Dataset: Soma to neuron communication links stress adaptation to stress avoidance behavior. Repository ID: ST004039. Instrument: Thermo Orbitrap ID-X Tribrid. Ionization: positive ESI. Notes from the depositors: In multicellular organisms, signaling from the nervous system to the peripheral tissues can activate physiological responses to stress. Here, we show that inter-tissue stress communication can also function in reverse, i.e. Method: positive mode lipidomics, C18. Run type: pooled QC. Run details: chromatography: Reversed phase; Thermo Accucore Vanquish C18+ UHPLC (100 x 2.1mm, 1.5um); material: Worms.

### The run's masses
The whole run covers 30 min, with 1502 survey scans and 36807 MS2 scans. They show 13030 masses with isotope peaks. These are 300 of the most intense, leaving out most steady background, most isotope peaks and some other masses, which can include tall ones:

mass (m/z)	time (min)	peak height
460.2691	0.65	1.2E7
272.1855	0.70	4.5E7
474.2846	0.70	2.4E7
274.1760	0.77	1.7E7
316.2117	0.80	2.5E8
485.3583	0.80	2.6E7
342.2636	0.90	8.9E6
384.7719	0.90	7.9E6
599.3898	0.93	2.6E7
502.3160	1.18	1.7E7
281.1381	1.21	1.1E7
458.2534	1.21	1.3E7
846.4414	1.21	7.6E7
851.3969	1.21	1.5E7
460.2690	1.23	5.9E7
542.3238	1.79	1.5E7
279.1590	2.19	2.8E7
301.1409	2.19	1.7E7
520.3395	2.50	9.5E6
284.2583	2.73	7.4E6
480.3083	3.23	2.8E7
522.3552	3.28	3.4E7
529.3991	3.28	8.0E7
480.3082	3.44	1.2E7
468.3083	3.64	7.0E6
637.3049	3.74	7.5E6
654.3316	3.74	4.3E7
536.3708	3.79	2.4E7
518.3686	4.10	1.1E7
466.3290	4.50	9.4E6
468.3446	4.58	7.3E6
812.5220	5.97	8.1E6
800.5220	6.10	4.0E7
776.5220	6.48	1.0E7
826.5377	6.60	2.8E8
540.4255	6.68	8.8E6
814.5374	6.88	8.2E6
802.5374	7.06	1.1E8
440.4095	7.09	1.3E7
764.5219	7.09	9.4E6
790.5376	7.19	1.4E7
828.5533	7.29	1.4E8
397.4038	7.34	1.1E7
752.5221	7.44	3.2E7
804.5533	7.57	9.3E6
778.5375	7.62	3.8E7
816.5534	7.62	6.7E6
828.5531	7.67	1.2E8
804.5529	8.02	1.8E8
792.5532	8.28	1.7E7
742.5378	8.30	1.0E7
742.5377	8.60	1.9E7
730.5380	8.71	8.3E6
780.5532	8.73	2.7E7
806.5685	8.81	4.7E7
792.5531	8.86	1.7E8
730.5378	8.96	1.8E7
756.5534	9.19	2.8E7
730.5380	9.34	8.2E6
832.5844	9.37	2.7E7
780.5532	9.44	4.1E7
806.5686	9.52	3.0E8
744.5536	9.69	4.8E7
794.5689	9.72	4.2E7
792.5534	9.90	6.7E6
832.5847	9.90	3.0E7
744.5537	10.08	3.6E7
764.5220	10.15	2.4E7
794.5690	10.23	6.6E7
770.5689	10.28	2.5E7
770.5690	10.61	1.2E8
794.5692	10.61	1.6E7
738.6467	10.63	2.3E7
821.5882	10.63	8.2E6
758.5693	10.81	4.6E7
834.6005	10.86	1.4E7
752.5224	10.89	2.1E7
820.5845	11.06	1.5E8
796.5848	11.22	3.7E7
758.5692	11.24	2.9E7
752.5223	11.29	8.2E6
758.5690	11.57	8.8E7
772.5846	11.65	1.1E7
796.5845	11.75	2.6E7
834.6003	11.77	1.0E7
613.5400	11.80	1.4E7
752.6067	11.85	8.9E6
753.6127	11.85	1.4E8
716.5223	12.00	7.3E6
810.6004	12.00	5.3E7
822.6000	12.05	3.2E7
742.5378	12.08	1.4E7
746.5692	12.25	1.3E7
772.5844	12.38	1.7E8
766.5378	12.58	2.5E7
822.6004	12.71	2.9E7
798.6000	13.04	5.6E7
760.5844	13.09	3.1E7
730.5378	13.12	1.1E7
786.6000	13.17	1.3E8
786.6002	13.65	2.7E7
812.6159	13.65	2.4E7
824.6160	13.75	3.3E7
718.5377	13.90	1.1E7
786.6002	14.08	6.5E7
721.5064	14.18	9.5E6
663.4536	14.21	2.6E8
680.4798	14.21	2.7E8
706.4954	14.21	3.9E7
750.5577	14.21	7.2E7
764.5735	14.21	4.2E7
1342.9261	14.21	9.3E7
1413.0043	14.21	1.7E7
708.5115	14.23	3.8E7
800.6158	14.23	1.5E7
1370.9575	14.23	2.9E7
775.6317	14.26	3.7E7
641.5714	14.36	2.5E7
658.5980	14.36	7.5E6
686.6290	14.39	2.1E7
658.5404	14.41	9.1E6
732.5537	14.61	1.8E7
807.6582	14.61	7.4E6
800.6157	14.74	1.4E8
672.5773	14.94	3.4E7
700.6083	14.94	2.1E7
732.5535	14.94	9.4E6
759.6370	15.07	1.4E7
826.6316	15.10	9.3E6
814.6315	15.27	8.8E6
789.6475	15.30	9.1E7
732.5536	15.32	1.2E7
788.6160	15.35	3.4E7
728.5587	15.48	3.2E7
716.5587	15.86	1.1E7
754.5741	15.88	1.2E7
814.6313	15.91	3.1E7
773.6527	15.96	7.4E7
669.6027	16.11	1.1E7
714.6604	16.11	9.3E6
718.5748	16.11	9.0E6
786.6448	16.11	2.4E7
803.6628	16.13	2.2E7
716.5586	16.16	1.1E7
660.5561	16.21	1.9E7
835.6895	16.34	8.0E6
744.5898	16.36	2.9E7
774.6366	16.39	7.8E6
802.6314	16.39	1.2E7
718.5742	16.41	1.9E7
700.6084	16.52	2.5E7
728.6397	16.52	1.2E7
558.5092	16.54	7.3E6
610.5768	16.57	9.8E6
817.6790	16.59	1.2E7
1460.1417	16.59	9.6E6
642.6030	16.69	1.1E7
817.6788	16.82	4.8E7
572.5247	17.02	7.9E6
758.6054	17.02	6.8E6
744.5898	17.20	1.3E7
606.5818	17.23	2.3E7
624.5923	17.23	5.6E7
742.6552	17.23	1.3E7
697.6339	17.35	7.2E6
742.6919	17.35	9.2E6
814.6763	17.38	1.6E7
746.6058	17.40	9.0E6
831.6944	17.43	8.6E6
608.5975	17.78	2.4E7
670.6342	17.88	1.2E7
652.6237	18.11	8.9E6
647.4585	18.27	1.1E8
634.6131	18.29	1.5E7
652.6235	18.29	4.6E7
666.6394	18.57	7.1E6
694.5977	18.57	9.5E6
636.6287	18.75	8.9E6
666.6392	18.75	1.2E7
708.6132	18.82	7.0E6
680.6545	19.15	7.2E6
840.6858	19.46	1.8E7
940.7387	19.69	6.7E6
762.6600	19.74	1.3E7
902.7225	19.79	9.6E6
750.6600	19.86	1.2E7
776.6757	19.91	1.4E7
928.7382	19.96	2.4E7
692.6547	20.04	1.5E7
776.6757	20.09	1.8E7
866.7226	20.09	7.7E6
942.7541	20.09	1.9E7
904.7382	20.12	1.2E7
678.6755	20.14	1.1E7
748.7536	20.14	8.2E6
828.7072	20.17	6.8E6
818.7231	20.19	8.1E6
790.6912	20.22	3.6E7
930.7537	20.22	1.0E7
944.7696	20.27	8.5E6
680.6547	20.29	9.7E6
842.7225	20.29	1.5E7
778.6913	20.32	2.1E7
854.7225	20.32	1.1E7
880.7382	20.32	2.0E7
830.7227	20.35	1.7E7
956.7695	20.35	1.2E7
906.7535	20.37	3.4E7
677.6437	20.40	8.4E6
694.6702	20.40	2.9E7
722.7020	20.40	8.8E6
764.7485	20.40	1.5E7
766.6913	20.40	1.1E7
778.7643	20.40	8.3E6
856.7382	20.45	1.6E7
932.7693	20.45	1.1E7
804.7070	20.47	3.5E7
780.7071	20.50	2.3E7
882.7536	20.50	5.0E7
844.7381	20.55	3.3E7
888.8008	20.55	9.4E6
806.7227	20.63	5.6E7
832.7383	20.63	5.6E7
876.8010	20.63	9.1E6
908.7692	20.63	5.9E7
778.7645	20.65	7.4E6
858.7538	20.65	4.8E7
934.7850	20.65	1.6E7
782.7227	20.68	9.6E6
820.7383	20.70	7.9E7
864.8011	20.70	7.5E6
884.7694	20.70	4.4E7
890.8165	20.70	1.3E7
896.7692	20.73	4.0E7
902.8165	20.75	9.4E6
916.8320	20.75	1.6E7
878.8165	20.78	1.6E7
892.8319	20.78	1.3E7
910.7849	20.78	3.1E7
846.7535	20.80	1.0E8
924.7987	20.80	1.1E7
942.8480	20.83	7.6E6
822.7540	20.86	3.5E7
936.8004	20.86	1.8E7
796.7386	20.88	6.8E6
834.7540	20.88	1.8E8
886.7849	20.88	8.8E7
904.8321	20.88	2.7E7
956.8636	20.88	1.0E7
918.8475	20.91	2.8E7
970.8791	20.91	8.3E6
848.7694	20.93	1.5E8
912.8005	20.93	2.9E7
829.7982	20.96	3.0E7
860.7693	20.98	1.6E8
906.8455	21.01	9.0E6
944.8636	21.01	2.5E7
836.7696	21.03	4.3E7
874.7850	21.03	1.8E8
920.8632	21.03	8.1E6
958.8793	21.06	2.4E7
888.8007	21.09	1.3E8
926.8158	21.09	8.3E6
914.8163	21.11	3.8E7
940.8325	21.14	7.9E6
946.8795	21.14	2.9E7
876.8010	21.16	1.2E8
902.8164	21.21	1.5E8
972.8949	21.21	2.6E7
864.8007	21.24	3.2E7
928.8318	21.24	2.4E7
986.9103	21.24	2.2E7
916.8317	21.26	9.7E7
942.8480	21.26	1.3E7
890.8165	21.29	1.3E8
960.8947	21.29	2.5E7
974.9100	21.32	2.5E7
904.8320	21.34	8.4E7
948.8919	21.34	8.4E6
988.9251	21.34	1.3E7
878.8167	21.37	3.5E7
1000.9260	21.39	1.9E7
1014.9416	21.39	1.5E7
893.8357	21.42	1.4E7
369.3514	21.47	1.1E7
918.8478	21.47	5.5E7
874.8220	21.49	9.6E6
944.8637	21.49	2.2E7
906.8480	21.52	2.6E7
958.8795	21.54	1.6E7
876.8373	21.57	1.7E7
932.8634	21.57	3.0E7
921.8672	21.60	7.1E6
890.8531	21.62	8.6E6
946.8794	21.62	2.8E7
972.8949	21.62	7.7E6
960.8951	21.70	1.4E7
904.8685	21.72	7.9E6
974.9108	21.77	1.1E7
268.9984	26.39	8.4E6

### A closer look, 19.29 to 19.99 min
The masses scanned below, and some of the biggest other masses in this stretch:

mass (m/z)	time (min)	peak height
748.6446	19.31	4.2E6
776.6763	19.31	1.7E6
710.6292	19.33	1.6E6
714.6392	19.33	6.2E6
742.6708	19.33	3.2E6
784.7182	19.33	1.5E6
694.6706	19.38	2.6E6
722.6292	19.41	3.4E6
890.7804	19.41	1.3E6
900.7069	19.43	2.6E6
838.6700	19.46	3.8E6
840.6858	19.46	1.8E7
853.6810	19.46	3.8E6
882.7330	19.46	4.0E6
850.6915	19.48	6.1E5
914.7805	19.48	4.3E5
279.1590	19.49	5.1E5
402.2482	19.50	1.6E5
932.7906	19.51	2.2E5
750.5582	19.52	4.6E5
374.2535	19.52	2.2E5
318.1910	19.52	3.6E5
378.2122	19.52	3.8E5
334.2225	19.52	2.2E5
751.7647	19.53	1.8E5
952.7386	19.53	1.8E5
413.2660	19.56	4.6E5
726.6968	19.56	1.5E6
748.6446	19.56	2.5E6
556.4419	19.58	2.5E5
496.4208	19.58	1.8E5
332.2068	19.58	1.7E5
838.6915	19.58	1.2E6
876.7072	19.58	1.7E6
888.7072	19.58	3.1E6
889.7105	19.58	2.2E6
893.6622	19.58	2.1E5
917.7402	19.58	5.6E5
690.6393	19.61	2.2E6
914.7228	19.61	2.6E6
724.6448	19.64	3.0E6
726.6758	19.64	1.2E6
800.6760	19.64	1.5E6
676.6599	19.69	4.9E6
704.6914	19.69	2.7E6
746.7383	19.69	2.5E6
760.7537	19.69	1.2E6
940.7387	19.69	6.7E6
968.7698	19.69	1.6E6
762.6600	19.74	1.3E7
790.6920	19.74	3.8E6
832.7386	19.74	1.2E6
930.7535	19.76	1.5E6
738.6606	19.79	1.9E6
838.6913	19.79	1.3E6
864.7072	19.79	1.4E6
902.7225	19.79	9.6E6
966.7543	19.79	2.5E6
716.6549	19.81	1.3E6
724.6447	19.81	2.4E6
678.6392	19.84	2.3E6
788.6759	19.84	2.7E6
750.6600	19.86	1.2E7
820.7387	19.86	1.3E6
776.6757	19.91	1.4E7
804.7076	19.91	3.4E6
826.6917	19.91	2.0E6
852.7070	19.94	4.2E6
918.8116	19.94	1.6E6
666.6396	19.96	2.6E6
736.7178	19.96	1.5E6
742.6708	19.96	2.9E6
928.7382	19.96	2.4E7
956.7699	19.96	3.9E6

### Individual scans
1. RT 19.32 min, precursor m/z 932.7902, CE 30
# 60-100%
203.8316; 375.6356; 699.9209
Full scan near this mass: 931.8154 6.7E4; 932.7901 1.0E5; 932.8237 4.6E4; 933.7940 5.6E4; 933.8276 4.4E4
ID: Ion formula probably C57H106NO8+. This scan alone may not settle the call. Much of the strong signal is not assigned to this ion.

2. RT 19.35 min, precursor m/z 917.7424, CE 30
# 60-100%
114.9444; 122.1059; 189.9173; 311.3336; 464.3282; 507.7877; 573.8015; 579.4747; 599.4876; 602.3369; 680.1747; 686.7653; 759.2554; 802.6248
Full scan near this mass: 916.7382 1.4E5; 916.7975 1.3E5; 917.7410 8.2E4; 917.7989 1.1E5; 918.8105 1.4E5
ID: Ion formula probably C59H98NO6+. What was isolated is the M+1 isotope of that ion. The spectrum may be mixed.

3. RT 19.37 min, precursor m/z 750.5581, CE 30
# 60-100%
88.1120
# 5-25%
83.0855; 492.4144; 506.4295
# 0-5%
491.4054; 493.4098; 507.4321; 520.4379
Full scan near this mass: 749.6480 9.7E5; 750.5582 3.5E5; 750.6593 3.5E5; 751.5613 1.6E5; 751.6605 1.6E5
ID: Low-mass fragments fit 88.1120 C5H14N+, 83.0855 C6H11+. No confident formula. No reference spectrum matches.

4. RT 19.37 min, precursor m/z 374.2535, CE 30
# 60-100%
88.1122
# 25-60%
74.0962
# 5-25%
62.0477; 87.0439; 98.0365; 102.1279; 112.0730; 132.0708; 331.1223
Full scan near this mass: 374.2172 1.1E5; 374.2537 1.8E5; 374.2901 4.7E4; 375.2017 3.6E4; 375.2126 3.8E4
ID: Ion formula probably C19H36NO6+. The spectrum may be mixed.
Fragment ions: 102.1279 C6H16N+; 88.1122 C5H14N+; 87.0439 C4H7O2+; 74.0962 C4H12N+

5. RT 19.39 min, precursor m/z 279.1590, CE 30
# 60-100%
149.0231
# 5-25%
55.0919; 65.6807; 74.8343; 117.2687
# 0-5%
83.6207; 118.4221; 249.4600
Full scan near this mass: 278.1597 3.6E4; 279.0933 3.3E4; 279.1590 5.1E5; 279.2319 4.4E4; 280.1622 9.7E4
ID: Ion C16H23O4+, likely [M+H]+ of C16H22O4; structure open. Likely class: Benzene and substituted derivatives. This scan alone may not settle the call.
Fragment ions: 149.0231 C8H5O3+ (loss of C8H18O)

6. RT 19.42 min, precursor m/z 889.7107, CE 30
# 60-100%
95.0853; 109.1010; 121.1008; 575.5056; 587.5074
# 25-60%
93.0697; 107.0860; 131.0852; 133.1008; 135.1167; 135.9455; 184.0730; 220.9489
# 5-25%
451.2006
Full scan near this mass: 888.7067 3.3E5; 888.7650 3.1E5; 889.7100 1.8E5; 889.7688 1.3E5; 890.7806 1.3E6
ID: Low-mass fragments fit 135.1167 C10H15+, 133.1008 C10H13+, 131.0852 C10H11+, 121.1008 C9H13+, 109.1010 C8H13+, 95.0853 C7H11+, 93.0697 C7H9+. No confident formula. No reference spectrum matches.

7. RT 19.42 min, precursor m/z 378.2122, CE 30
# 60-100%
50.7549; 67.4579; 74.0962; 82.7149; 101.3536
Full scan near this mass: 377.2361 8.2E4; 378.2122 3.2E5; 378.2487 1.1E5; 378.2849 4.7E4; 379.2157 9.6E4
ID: Ion formula probably C17H32NO8+. This scan alone may not settle the call. Much of the strong signal is not assigned to this ion.

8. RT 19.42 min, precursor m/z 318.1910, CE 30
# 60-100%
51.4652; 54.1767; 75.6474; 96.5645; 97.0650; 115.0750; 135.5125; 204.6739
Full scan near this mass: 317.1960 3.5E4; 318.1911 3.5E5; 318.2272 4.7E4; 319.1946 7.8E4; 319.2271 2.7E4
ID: Ion formula probably C15H28NO6+. This scan alone may not settle the call. Much of the strong signal is not assigned to this ion.

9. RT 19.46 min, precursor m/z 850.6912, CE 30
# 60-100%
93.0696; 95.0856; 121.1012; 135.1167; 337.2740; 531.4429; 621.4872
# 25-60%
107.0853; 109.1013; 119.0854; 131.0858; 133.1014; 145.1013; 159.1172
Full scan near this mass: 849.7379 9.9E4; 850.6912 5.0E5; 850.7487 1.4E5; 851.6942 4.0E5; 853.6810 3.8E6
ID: Composition C54H92NO6+; not identified further. Likely class: Glycerolipids.
Fragment ions: 621.4872 C41H65O4+; 531.4429 C37H57NO+•; 337.2740 C21H37O3+; 159.1172 C12H15+; 145.1013 C11H13+; 135.1167 C10H15+; 133.1014 C10H13+; 131.0858 C10H11+; 121.1012 C9H13+; 119.0854 C9H11+; 109.1013 C8H13+; 107.0853 C8H11+; 95.0856 C7H11+; 93.0696 C7H9+

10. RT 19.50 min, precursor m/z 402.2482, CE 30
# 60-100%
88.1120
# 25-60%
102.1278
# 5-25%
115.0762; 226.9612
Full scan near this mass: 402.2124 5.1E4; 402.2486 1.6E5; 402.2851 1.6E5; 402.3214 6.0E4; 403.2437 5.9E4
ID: Ion formula probably C20H36NO7+. This ion alone may not settle the call. The spectrum may be mixed.
Fragment ions: 102.1278 C6H16N+; 88.1120 C5H14N+

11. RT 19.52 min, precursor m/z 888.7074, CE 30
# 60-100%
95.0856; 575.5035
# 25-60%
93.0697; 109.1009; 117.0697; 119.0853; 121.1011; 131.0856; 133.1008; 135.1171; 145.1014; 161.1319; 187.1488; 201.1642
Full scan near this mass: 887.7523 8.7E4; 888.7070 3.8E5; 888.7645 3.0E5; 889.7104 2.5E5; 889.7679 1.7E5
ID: Composition C57H94NO6+; not identified further. Likely class: Glycerolipids.
Fragment ions: 575.5035 C37H67O4+; 201.1642 C15H21+; 161.1319 C12H17+; 145.1014 C11H13+; 135.1171 C10H15+; 133.1008 C10H13+; 131.0856 C10H11+; 121.1011 C9H13+; 119.0853 C9H11+; 117.0697 C9H9+; 109.1009 C8H13+; 95.0856 C7H11+; 93.0697 C7H9+

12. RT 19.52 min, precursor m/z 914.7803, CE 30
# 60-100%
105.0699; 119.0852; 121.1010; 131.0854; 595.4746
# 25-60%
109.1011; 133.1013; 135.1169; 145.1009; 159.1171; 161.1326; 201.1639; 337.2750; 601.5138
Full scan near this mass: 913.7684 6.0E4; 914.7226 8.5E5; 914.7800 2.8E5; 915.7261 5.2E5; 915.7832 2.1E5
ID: Composition C57H104NO7+; not identified further. Likely class: Glycerolipids.
Fragment ions: 337.2750 C24H35N+•; 201.1639 C15H21+; 161.1326 C12H17+; 159.1171 C12H15+; 145.1009 C11H13+; 135.1169 C10H15+; 133.1013 C10H13+; 131.0854 C10H11+; 121.1010 C9H13+; 119.0852 C9H11+; 109.1011 C8H13+; 105.0699 C8H9+

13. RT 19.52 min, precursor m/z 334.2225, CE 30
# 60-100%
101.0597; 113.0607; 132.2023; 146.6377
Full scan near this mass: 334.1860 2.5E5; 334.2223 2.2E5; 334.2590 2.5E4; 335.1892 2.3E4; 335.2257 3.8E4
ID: Composition C16H32NO6+; not identified further. This scan alone may not settle the call. The spectrum may be mixed.

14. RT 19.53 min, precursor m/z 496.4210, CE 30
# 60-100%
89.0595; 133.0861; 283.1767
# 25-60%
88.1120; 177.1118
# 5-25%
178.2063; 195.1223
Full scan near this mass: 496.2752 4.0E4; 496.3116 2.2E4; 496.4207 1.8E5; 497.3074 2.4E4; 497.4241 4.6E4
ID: Composition C26H58NO7+; not identified further. Likely class: Organooxygen compounds.
Fragment ions: 195.1223 C8H19O5+

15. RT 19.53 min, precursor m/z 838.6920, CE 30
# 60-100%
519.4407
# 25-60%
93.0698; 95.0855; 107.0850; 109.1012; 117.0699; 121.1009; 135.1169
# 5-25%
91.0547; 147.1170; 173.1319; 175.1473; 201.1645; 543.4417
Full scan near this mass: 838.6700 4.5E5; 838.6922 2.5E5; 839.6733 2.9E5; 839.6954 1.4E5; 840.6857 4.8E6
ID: Ion C53H92NO6+, likely [M+NH4]+ of C53H88O6; structure open. Likely class: Glycerolipids.
Fragment ions: 519.4407 C33H59O4+; 175.1473 C13H19+; 173.1319 C13H17+; 147.1170 C11H15+; 135.1169 C10H15+; 121.1009 C9H13+; 117.0699 C9H9+; 109.1012 C8H13+; 107.0850 C8H11+; 95.0855 C7H11+; 93.0698 C7H9+; 91.0547 C7H7+

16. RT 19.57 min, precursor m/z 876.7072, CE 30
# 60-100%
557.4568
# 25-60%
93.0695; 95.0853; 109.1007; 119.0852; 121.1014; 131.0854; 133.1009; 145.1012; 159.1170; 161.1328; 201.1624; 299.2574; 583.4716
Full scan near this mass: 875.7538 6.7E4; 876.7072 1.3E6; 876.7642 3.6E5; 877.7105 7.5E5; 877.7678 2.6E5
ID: Ion C56H94NO6+, likely [M+NH4]+ of C56H90O6; structure open. Likely class: Glycerolipids.
Fragment ions: 583.4716 C38H63O4+; 557.4568 C36H61O4+; 299.2574 C18H35O3+; 161.1328 C12H17+; 159.1170 C12H15+; 145.1012 C11H13+; 133.1009 C10H13+; 131.0854 C10H11+; 121.1014 C9H13+; 119.0852 C9H11+; 109.1007 C8H13+; 95.0853 C7H11+; 93.0695 C7H9+

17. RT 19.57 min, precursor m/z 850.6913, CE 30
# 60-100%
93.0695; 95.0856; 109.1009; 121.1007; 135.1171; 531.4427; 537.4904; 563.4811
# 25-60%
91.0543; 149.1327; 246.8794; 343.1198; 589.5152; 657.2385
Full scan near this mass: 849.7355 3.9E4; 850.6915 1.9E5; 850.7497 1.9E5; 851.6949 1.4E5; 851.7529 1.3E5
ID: Composition C54H92NO6+; not identified further. Likely class: Glycerolipids.
Fragment ions: 563.4811 C39H63O2+; 537.4904 C37H63NO+•; 531.4427 C37H57NO+•; 149.1327 C11H17+; 135.1171 C10H15+; 121.1007 C9H13+; 109.1009 C8H13+; 95.0856 C7H11+; 93.0695 C7H9+; 91.0543 C7H7+

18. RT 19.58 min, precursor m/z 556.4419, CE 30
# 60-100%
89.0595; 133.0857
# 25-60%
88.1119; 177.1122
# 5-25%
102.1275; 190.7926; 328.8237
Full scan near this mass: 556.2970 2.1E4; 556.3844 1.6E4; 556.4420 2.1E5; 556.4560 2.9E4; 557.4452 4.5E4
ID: Composition C28H62NO9+; not identified further. Likely class: Organooxygen compounds.
Fragment ions: 177.1122 C8H17O4+; 133.0857 C6H13O3+; 89.0595 C4H9O2+

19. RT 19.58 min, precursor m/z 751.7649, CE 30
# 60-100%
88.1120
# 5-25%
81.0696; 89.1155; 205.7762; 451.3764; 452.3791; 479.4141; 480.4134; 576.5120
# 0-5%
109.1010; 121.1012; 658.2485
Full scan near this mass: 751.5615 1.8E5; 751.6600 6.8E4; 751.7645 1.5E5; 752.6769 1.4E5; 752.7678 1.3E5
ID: A weak lead: Cer 48:1;O2, C48H95NO3, [M+NH4]+. The spectrum may be mixed.
Fragment ions: 121.1012 C9H13+; 109.1010 C8H13+; 88.1120 C5H14N+; 81.0696 C6H9+

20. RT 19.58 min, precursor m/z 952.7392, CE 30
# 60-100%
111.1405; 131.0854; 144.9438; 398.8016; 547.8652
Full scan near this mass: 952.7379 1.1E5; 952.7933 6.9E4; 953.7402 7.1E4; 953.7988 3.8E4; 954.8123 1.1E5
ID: Ion formula probably C62H98NO6+. This scan alone may not settle the call. Much of the strong signal is not assigned to this ion.

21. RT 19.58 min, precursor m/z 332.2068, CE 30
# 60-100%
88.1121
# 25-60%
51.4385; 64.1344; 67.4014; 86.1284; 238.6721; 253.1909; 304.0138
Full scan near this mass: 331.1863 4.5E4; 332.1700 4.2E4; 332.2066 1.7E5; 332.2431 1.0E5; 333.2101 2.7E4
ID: Ion formula probably C16H30NO6+. This scan alone may not settle the call. Much of the strong signal is not assigned to this ion. The spectrum may be mixed.

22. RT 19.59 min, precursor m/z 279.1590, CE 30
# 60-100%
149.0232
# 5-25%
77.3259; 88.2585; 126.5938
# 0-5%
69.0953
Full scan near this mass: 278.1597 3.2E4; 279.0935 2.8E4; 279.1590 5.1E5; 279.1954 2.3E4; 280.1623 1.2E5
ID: Composition C16H23O4+; not identified further. Likely class: Benzene and substituted derivatives. This scan alone may not settle the call.
Candidates for C16H22O4 [M+H]+, with the chance of each: Dibutyl phthalate, CCCCOC(=O)c1ccccc1C(=O)OCCCC: 0.29; Diisobutyl phthalate, CC(C)COC(=O)c1ccccc1C(=O)OCC(C)C: 0.06; Octyl hydrogen phthalate, CCCCCCCCOC(=O)c1ccccc1C(=O)O: 0.05; none of these: 0.60
Fragment ions: 149.0232 C8H5O3+ (loss of C8H18O)

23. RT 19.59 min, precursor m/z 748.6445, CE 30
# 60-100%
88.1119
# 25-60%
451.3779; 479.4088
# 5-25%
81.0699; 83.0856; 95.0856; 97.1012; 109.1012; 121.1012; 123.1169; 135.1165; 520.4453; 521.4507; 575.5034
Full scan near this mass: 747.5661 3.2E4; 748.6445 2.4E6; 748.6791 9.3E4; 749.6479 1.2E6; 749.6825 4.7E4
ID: Composition C46H86NO6+; not identified further. Likely class: Glycerolipids.
Fragment ions: 575.5034 C37H67O4+ (loss of C9H19NO2); 479.4088 C30H55O4+; 451.3779 C28H51O4+; 135.1165 C10H15+; 123.1169 C9H15+; 121.1012 C9H13+; 109.1012 C8H13+; 97.1012 C7H13+; 95.0856 C7H11+; 83.0856 C6H11+; 81.0699 C6H9+

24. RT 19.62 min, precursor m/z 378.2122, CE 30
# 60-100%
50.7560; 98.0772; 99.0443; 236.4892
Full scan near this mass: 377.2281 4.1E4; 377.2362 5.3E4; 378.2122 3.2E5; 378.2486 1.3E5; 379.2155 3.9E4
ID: Ion formula probably C17H32NO8+. This scan alone may not settle the call. Much of the strong signal is not assigned to this ion.

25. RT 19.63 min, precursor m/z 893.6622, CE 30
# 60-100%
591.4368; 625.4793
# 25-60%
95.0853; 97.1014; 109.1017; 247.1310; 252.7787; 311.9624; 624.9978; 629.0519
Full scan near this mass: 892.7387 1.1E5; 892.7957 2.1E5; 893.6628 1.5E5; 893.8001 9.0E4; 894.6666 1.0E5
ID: Ion formula probably C57H90NaO6+. The spectrum may be mixed.
Fragment ions: 625.4793 C38H66NaO5+; 591.4368 C37H60NaO4+; 109.1017 C8H13+; 97.1014 C7H13+; 95.0853 C7H11+

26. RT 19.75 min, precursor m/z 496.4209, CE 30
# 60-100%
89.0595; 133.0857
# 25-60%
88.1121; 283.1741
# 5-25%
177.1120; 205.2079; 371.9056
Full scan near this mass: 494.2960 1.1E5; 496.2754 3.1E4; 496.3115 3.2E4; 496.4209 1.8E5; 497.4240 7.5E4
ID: Composition C26H58NO7+; not identified further.
Fragment ions: 283.1741 C12H27O7+

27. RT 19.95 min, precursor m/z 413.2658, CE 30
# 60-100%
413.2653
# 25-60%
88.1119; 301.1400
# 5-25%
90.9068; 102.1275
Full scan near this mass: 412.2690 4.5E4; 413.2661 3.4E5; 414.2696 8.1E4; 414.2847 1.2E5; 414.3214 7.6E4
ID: Composition C24H38NaO4+; not identified further. This scan alone may not settle the call.

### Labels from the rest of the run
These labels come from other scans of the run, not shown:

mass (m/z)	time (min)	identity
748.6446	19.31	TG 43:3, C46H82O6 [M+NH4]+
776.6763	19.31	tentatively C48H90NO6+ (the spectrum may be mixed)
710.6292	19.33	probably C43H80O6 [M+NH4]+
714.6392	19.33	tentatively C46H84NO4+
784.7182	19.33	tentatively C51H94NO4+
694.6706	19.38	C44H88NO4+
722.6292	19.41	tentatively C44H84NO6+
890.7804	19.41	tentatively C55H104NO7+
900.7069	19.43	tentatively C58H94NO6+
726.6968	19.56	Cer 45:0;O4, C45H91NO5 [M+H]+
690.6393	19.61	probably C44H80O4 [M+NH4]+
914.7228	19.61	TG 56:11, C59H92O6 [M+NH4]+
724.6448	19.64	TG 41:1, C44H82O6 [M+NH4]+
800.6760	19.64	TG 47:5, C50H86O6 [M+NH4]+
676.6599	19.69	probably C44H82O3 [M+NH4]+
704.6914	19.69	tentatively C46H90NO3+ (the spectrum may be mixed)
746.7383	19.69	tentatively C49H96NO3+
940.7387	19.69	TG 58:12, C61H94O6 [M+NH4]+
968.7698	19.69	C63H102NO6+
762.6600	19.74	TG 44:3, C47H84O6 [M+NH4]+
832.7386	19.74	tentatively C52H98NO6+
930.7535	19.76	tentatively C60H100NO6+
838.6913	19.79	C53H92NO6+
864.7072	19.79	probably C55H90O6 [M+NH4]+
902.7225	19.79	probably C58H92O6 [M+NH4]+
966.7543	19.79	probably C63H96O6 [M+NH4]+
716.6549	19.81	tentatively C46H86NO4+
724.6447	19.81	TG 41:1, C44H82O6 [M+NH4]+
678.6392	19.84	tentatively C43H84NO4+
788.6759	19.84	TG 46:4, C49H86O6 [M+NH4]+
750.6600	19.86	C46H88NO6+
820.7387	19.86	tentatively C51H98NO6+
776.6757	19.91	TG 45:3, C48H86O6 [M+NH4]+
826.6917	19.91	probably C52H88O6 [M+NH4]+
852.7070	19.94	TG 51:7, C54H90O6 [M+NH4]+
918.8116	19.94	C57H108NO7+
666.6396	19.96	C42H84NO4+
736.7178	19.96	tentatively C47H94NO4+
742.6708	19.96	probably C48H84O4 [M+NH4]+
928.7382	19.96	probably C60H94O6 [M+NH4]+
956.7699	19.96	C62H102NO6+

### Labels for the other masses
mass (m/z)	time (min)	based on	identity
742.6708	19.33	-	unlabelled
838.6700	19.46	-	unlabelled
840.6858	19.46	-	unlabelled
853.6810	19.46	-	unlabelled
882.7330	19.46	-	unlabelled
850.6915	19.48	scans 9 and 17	C54H92NO6+
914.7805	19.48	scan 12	C57H104NO7+
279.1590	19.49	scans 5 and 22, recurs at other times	probably C16H22O4 [M+H]+ (perhaps background, or a peak's tail)
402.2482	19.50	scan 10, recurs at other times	tentatively C20H36NO7+ (the spectrum may be mixed) (perhaps background, or a peak's tail)
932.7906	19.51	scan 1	tentatively C57H106NO8+ (the spectrum may be mixed)
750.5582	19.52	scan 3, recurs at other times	unlabelled (perhaps background, or a peak's tail)
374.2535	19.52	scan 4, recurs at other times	tentatively C19H36NO6+ (the spectrum may be mixed) (perhaps background, or a peak's tail)
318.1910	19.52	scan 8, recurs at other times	tentatively C15H28NO6+ (the spectrum may be mixed) (perhaps background, or a peak's tail)
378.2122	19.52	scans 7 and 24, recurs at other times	tentatively C17H32NO8+ (the spectrum may be mixed) (perhaps background, or a peak's tail)
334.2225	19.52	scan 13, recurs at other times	probably C16H32NO6+ (the spectrum may be mixed) (perhaps background, or a peak's tail)
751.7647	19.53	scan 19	tentatively Cer 48:1;O2, C48H95NO3 [M+NH4]+ (the spectrum may be mixed)
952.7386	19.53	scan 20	tentatively C62H98NO6+ (the spectrum may be mixed)
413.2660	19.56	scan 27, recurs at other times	probably C24H38NaO4+ (perhaps background, or a peak's tail)
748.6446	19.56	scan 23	C46H86NO6+
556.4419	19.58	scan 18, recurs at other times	C28H62NO9+ (perhaps background, or a peak's tail)
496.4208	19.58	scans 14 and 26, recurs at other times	C26H58NO7+ (perhaps background, or a peak's tail)
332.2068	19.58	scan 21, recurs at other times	tentatively C16H30NO6+ (the spectrum may be mixed) (perhaps background, or a peak's tail)
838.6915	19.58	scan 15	probably C53H88O6 [M+NH4]+
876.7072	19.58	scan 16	probably C56H90O6 [M+NH4]+
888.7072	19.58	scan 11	C57H94NO6+
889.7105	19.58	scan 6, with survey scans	probably an isotope peak of 888.7072
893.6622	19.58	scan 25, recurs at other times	tentatively C57H90NaO6+ (the spectrum may be mixed) (perhaps background, or a peak's tail)
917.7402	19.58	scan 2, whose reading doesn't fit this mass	unlabelled
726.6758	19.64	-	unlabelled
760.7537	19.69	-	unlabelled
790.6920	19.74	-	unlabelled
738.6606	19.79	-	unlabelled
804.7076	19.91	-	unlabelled